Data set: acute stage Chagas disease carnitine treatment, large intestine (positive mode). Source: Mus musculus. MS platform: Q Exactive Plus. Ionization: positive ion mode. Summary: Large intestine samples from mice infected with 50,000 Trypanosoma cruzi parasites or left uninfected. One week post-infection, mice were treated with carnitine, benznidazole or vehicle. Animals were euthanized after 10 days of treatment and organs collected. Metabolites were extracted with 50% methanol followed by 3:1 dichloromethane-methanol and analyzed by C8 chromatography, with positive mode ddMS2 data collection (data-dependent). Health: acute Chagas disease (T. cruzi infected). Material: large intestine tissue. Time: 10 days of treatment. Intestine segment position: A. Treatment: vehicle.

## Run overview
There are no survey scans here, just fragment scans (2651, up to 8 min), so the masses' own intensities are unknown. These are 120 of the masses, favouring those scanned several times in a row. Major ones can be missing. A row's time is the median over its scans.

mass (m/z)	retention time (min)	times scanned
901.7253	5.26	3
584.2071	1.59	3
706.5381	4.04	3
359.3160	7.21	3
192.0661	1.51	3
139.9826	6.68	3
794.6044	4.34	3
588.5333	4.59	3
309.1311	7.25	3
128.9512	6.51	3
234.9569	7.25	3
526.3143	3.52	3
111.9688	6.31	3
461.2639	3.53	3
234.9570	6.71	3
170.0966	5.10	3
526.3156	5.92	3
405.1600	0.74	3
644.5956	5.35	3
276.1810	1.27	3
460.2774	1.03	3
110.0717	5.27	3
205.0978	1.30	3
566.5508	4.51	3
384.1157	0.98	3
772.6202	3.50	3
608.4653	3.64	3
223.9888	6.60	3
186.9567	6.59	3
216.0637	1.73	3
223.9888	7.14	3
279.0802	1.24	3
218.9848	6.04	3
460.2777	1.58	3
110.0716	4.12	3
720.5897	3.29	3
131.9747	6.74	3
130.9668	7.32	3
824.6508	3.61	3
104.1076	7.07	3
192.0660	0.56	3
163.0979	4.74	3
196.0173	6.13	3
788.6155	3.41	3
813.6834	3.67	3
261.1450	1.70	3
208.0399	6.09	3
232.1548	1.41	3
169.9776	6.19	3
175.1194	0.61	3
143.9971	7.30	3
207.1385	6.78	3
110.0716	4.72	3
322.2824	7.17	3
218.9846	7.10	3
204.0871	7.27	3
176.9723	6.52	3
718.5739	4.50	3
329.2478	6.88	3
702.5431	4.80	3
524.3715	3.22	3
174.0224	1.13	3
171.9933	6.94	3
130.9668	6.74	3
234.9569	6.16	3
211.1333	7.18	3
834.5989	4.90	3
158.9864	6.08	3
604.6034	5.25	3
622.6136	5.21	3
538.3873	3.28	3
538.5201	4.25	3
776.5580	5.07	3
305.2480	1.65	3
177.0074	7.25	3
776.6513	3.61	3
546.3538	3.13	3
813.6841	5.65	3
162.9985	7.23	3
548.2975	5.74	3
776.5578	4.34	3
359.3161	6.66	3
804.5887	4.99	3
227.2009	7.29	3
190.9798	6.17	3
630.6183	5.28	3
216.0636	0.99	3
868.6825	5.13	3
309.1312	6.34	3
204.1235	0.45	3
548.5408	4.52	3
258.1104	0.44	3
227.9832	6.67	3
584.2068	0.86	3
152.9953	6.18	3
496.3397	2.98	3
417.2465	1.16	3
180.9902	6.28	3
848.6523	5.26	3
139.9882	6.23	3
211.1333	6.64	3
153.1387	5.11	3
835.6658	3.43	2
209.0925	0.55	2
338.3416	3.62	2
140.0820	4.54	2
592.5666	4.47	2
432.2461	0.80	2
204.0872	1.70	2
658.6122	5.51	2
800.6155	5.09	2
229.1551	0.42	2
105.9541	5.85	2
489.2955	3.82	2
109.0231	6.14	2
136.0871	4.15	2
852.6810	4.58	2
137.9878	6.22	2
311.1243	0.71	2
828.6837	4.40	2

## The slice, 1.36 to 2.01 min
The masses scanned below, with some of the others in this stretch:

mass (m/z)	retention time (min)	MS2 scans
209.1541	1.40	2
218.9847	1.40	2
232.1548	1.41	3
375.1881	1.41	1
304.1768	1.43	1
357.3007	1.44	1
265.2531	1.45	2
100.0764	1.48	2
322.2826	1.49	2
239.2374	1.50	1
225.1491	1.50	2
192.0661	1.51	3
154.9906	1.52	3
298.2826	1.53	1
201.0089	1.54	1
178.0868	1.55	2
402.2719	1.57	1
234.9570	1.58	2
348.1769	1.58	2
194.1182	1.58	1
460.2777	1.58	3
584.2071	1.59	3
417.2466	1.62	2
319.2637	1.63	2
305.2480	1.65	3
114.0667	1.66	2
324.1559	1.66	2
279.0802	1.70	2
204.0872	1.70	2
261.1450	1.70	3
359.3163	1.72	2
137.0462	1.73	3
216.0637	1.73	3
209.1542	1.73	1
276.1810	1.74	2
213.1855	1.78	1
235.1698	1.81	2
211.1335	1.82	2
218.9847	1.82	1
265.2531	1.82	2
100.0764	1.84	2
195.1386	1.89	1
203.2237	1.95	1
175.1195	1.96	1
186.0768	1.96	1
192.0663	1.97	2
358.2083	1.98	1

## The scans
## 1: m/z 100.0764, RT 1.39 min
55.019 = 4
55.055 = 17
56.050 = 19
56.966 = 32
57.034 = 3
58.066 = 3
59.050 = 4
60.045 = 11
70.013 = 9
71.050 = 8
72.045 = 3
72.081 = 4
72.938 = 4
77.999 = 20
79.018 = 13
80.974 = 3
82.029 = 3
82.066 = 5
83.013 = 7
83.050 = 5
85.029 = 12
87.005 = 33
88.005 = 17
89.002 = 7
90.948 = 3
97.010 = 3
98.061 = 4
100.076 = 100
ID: Likely formula C5H9NO ([M+H]+, ion C5H10NO+).

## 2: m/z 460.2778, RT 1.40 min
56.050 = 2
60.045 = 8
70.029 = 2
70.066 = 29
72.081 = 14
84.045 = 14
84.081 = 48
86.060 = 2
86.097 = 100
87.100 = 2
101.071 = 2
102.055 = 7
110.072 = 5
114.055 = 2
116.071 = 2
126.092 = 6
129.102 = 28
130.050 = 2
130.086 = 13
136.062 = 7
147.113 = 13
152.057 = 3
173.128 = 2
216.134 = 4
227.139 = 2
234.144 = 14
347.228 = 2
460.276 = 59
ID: Low-mass fragments fit 147.113 C6H15N2O2+, 102.055 C4H8NO2+, 86.097 C5H12N+, 84.081 C5H10N+, 84.045 C4H6NO+, 72.081 C4H10N+, 70.066 C4H8N+, 60.045 C2H6NO+. Candidate ion formulas, none certain: C20H38N5O7+ 0.13. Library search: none.

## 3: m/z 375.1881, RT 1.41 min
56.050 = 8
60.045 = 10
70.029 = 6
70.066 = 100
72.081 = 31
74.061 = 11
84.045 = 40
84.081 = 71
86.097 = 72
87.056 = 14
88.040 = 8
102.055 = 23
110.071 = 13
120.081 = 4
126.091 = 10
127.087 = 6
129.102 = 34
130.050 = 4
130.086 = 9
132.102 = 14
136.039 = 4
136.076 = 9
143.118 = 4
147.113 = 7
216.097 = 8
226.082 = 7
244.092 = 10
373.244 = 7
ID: Likely formula C15H26N4O7 ([M+H]+, ion C15H27N4O7+). Estimated probability 0.80.
Peak assignments: 56.050 = C3H6N+; 60.045 = C2H6NO+; 70.029 = C3H4NO+; 70.066 = C4H8N+; 72.081 = C4H10N+; 74.061 = C3H8NO+; 84.045 = C4H6NO+; 84.081 = C5H10N+; 86.097 = C5H12N+; 87.056 = C3H7N2O+; 88.040 = C3H6NO2+; 102.055 = C4H8NO2+; 110.071 = C5H8N3+; 126.091 = C7H12NO+; 127.087 = C6H11N2O+; 129.102 = C6H13N2O+; 130.086 = C6H12NO2+; 132.102 = C6H14NO2+; 136.076 = C8H10NO+; 147.113 = C6H15N2O2+; 216.097 = C8H14N3O4+; 226.082 = C9H12N3O4+; 244.092 = C9H14N3O5+
Structure candidates for C15H26N4O7 [M+H]+, most likely first: 0.07 Gln-Asp-Ile, CCC(C)C(NC(=O)C(CC(=O)O)NC(=O)C(N)CCC(N)=O)C(=O)O; 0.03 Asn-Glu-Ile, CCC(C)C(NC(=O)C(CCC(=O)O)NC(=O)C(N)CC(N)=O)C(=O)O; 0.90 not listed

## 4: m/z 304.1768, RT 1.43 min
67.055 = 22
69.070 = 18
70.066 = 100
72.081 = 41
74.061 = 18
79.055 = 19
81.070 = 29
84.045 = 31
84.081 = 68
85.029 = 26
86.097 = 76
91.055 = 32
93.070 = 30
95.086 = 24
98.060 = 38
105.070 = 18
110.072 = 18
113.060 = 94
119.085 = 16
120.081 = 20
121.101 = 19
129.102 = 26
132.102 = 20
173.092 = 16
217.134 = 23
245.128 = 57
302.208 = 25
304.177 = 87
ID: Ion formula C14H26NO6+; adduct and structure open. A better scan would help confirm this. Estimated probability 0.96.
Peak assignments: 67.055 = C5H7+; 69.070 = C5H9+; 79.055 = C6H7+; 81.070 = C6H9+; 85.029 = C4H5O2+; 91.055 = C7H7+; 93.070 = C7H9+; 95.086 = C7H11+; 105.070 = C8H9+; 113.060 = C6H9O2+; 119.085 = C9H11+; 121.101 = C9H13+; 304.177 = C14H26NO6+ (precursor)

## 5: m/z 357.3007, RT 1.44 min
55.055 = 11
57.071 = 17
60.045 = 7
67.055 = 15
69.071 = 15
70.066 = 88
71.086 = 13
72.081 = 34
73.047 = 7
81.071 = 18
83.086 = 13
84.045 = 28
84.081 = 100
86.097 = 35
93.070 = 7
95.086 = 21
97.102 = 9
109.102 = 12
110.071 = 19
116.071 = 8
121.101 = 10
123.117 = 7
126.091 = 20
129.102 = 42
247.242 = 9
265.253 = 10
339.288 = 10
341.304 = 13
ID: Low-mass fragments fit 123.117 C9H15+, 121.101 C9H13+, 116.071 C5H10NO2+, 110.071 C5H8N3+, 109.102 C8H13+, 97.102 C7H13+, 95.086 C7H11+, 93.070 C7H9+, 86.097 C5H12N+, 84.081 C5H10N+, 84.045 C4H6NO+, 83.086 C6H11+, 81.071 C6H9+, 72.081 C4H10N+, 71.086 C5H11+, 70.066 C4H8N+, 69.071 C5H9+, 67.055 C5H7+, 60.045 C2H6NO+, 57.071 C4H9+, 55.055 C4H7+. No confident formula. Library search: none.

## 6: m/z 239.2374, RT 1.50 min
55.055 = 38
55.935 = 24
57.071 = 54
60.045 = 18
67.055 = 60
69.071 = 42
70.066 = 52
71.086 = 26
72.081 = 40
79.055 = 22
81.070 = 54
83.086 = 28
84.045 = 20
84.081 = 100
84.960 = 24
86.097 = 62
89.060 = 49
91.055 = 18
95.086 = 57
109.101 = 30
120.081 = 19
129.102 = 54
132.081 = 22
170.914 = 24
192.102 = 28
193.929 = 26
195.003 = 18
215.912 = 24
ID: Low-mass fragments fit 109.101 C8H13+, 95.086 C7H11+, 83.086 C6H11+, 81.070 C6H9+, 71.086 C5H11+, 69.071 C5H9+, 67.055 C5H7+, 57.071 C4H9+, 55.055 C4H7+. No confident formula. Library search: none.

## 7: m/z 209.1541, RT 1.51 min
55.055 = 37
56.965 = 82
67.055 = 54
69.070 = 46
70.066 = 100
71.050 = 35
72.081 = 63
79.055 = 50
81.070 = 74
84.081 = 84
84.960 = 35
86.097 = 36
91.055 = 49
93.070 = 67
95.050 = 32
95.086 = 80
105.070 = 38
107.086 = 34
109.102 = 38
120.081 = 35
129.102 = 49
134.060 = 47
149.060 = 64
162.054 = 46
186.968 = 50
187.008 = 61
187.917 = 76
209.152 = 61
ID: Low-mass fragments fit 109.102 C8H13+, 107.086 C8H11+, 105.070 C8H9+, 95.086 C7H11+, 95.050 C6H7O+, 93.070 C7H9+, 91.055 C7H7+, 86.097 C5H12N+, 81.070 C6H9+, 79.055 C6H7+, 72.081 C4H10N+, 71.050 C4H7O+, 69.070 C5H9+, 67.055 C5H7+, 55.055 C4H7+. No confident formula. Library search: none.

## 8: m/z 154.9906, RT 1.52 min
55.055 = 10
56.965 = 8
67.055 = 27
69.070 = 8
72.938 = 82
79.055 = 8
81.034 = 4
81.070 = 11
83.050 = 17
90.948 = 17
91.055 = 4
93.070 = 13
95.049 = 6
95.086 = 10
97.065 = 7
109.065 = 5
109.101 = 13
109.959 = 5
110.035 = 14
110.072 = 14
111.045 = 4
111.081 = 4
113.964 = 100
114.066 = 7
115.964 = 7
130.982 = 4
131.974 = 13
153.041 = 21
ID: Probably not a sample metabolite as such: iron adduct ion, FeC4H7N2O+. Estimated probability 0.94.

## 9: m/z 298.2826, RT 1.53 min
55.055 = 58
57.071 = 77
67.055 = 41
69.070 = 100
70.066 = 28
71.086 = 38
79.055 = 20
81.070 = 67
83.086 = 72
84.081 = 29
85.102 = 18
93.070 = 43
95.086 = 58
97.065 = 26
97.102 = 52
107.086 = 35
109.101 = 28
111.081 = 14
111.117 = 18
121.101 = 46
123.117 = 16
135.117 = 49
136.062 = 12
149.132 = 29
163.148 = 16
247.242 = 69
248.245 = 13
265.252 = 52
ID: Low-mass fragments fit 97.102 C7H13+, 97.065 C6H9O+, 95.086 C7H11+, 93.070 C7H9+, 85.102 C6H13+, 84.081 C5H10N+, 83.086 C6H11+, 81.070 C6H9+, 79.055 C6H7+, 71.086 C5H11+, 70.066 C4H8N+, 69.070 C5H9+, 67.055 C5H7+, 57.071 C4H9+, 55.055 C4H7+. No confident formula. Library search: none.

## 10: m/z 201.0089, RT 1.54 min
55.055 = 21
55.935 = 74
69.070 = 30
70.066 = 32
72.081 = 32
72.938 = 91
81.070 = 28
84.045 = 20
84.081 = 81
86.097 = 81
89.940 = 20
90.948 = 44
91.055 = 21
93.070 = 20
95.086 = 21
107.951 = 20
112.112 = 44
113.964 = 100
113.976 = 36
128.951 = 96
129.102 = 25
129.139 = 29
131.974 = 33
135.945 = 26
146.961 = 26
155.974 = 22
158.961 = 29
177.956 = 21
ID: Probably not a sample metabolite as such: iron adduct ion, FeC7H10N2Na+. Estimated probability 0.94.

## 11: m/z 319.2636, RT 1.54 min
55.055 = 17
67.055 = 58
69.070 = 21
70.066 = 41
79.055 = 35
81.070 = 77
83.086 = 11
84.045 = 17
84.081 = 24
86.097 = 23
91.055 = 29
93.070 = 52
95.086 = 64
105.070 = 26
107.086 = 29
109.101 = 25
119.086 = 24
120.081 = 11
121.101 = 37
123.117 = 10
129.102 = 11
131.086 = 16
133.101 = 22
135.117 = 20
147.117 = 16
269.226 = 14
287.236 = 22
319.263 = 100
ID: Low-mass fragments fit 147.117 C11H15+, 135.117 C10H15+, 133.101 C10H13+, 131.086 C10H11+, 123.117 C9H15+, 121.101 C9H13+, 119.086 C9H11+, 109.101 C8H13+, 107.086 C8H11+, 105.070 C8H9+, 95.086 C7H11+, 93.070 C7H9+, 91.055 C7H7+, 86.097 C5H12N+, 84.081 C5H10N+, 84.045 C4H6NO+, 83.086 C6H11+, 81.070 C6H9+, 79.055 C6H7+, 70.066 C4H8N+, 69.070 C5H9+, 67.055 C5H7+, 55.055 C4H7+. No confident formula. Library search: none.

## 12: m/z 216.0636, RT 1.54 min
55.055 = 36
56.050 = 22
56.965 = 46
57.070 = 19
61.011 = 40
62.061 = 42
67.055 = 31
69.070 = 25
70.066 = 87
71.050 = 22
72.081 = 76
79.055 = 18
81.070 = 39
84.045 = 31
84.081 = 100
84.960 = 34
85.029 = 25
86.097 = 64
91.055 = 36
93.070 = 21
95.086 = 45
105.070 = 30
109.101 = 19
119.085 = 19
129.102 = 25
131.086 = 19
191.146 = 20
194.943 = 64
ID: Low-mass fragments fit 119.085 C9H11+, 105.070 C8H9+, 93.070 C7H9+, 91.055 C7H7+, 85.029 C4H5O2+, 84.045 C4H6NO+, 81.070 C6H9+, 79.055 C6H7+, 72.081 C4H10N+, 71.050 C4H7O+, 70.066 C4H8N+, 69.070 C5H9+, 67.055 C5H7+, 62.061 C2H8NO+, 57.070 C4H9+, 56.050 C3H6N+, 55.055 C4H7+. Candidate ion formulas, none certain: C5H15NO6P+ 0.25. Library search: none.

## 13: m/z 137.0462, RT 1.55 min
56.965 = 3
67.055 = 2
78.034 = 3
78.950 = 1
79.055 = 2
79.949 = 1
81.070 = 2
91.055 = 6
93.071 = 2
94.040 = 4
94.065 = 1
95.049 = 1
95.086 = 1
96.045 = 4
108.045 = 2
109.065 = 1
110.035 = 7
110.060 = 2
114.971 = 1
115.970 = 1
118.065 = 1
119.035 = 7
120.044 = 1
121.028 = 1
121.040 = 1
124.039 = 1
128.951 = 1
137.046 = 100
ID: Likely formula C5H4N4O ([M+H]+, ion C5H5N4O+).

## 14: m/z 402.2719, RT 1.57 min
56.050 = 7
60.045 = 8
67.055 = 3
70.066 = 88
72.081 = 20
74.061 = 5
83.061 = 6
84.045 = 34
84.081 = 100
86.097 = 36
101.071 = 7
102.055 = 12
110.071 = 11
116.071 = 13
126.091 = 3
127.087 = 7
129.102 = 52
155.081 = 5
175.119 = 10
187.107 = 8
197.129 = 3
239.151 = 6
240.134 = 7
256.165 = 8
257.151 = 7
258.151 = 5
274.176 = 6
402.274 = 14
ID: Likely formula C18H35N5O5 ([M+H]+, ion C18H36N5O5+). Estimated probability 0.95. Class: Polypeptides.
Peak assignments: 56.050 = C3H6N+; 60.045 = C2H6NO+; 70.066 = C4H8N+; 72.081 = C4H10N+; 74.061 = C3H8NO+; 83.061 = C4H7N2+; 84.045 = C4H6NO+; 84.081 = C5H10N+; 86.097 = C5H12N+; 101.071 = C4H9N2O+; 102.055 = C4H8NO2+; 110.071 = C5H8N3+; 116.071 = C5H10NO2+; 127.087 = C6H11N2O+; 129.102 = C6H13N2O+; 155.081 = C7H11N2O2+; 175.119 = C6H15N4O2+; 187.107 = C8H15N2O3+; 239.151 = C11H19N4O2+; 240.134 = C11H18N3O3+; 256.165 = C12H22N3O3+; 257.151 = C12H21N2O4+; 258.151 = C16H20NO2+; 274.176 = C12H24N3O4+; 402.274 = C18H36N5O5+ (precursor)

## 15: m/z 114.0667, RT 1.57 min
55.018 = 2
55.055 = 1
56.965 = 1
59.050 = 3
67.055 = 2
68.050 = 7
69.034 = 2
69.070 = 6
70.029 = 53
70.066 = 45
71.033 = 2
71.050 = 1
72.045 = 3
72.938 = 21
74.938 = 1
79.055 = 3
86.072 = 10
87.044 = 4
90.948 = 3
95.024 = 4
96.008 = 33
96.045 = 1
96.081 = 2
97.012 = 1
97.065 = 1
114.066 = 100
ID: [M+H]+ of C4H7N3O; probably Creatinine, CN1CC(=O)NC1=N or a near isomer.

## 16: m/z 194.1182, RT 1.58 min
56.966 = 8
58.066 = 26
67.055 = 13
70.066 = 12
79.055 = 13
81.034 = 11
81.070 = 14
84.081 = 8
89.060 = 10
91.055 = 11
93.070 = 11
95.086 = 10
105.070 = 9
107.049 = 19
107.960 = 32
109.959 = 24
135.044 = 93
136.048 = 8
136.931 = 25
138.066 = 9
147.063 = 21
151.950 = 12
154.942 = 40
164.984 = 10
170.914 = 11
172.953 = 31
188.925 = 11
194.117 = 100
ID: Likely formula C11H15NO2 ([M+H]+, ion C11H16NO2+). Estimated probability 0.77.
Peak assignments: 58.066 = C3H8N+; 67.055 = C5H7+; 70.066 = C4H8N+; 79.055 = C6H7+; 81.034 = C5H5O+; 81.070 = C6H9+; 84.081 = C5H10N+; 91.055 = C7H7+; 93.070 = C7H9+; 95.086 = C7H11+ (loss of C4H5NO2); 105.070 = C8H9+ (loss of C3H7NO2); 107.049 = C7H7O+ (loss of C4H9NO); 135.044 = C8H7O2+ (loss of C3H9N); 194.117 = C11H16NO2+ (precursor)

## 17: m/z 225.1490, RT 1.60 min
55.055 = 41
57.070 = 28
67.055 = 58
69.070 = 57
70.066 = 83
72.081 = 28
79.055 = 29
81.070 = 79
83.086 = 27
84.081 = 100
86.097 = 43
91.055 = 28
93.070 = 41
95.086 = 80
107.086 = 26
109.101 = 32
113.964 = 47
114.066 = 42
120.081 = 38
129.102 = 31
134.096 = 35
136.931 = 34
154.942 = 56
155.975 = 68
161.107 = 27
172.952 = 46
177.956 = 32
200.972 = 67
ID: Low-mass fragments fit 109.101 C8H13+, 107.086 C8H11+, 95.086 C7H11+, 93.070 C7H9+, 91.055 C7H7+, 86.097 C5H12N+, 83.086 C6H11+, 81.070 C6H9+, 79.055 C6H7+, 72.081 C4H10N+, 69.070 C5H9+, 67.055 C5H7+, 57.070 C4H9+, 55.055 C4H7+. No confident formula. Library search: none.

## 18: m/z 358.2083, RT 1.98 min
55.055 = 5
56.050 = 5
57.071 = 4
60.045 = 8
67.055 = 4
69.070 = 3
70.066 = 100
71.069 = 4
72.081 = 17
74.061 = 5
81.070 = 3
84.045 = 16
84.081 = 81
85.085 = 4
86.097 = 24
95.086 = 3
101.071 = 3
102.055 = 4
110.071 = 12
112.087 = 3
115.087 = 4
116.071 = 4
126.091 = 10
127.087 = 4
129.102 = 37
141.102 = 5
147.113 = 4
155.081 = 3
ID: Low-mass fragments fit 110.071 C5H8N3+, 86.097 C5H12N+, 84.081 C5H10N+, 84.045 C4H6NO+, 72.081 C4H10N+, 70.066 C4H8N+, 60.045 C2H6NO+, 56.050 C3H6N+. Candidate ion formulas, none certain: C15H28N5O5+ 0.19. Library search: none.

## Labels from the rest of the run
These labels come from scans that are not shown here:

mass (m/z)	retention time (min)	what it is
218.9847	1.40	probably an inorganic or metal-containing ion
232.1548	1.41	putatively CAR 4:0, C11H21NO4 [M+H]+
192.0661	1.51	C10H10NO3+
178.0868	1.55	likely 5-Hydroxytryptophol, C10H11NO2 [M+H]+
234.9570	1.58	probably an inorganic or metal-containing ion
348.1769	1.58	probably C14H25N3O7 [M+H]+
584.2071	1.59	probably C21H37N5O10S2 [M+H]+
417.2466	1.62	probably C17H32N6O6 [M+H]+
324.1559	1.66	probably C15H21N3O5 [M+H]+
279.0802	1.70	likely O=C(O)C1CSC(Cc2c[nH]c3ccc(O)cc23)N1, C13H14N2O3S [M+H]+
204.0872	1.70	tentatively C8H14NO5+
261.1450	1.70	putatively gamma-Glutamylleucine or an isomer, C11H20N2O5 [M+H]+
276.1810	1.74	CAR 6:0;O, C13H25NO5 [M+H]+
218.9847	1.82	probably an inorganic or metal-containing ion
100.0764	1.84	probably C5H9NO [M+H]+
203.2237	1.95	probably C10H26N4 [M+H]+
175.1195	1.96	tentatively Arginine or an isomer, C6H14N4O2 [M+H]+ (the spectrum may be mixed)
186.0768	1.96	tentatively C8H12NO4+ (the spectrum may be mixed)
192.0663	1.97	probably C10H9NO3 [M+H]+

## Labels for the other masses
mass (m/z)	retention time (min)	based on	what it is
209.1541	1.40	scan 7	unknown
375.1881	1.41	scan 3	probably C15H26N4O7 [M+H]+
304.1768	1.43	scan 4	probably C14H26NO6+
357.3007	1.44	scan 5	unknown
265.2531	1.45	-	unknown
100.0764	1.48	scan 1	probably C5H9NO [M+H]+
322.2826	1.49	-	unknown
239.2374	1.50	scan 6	unknown
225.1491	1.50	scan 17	unknown
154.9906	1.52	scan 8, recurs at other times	probably an iron adduct ion (perhaps background, or a peak's tail)
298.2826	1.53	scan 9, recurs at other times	unknown (perhaps background, or a peak's tail)
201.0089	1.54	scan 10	probably an iron adduct ion
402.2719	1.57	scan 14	probably C18H35N5O5 [M+H]+
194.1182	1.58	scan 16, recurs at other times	probably C11H15NO2 [M+H]+ (perhaps background, or a peak's tail)
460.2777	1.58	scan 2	unknown
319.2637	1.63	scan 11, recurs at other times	unknown (perhaps background, or a peak's tail)
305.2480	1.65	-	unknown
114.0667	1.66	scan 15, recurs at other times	likely Creatinine or an isomer, C4H7N3O [M+H]+ (perhaps background, or a peak's tail)
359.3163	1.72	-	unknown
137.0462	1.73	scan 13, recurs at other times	probably C5H4N4O [M+H]+ (perhaps background, or a peak's tail)
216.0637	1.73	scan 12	unknown
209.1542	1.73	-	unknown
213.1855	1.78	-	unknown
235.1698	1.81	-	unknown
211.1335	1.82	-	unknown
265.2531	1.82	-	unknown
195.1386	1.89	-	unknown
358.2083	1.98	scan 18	unknown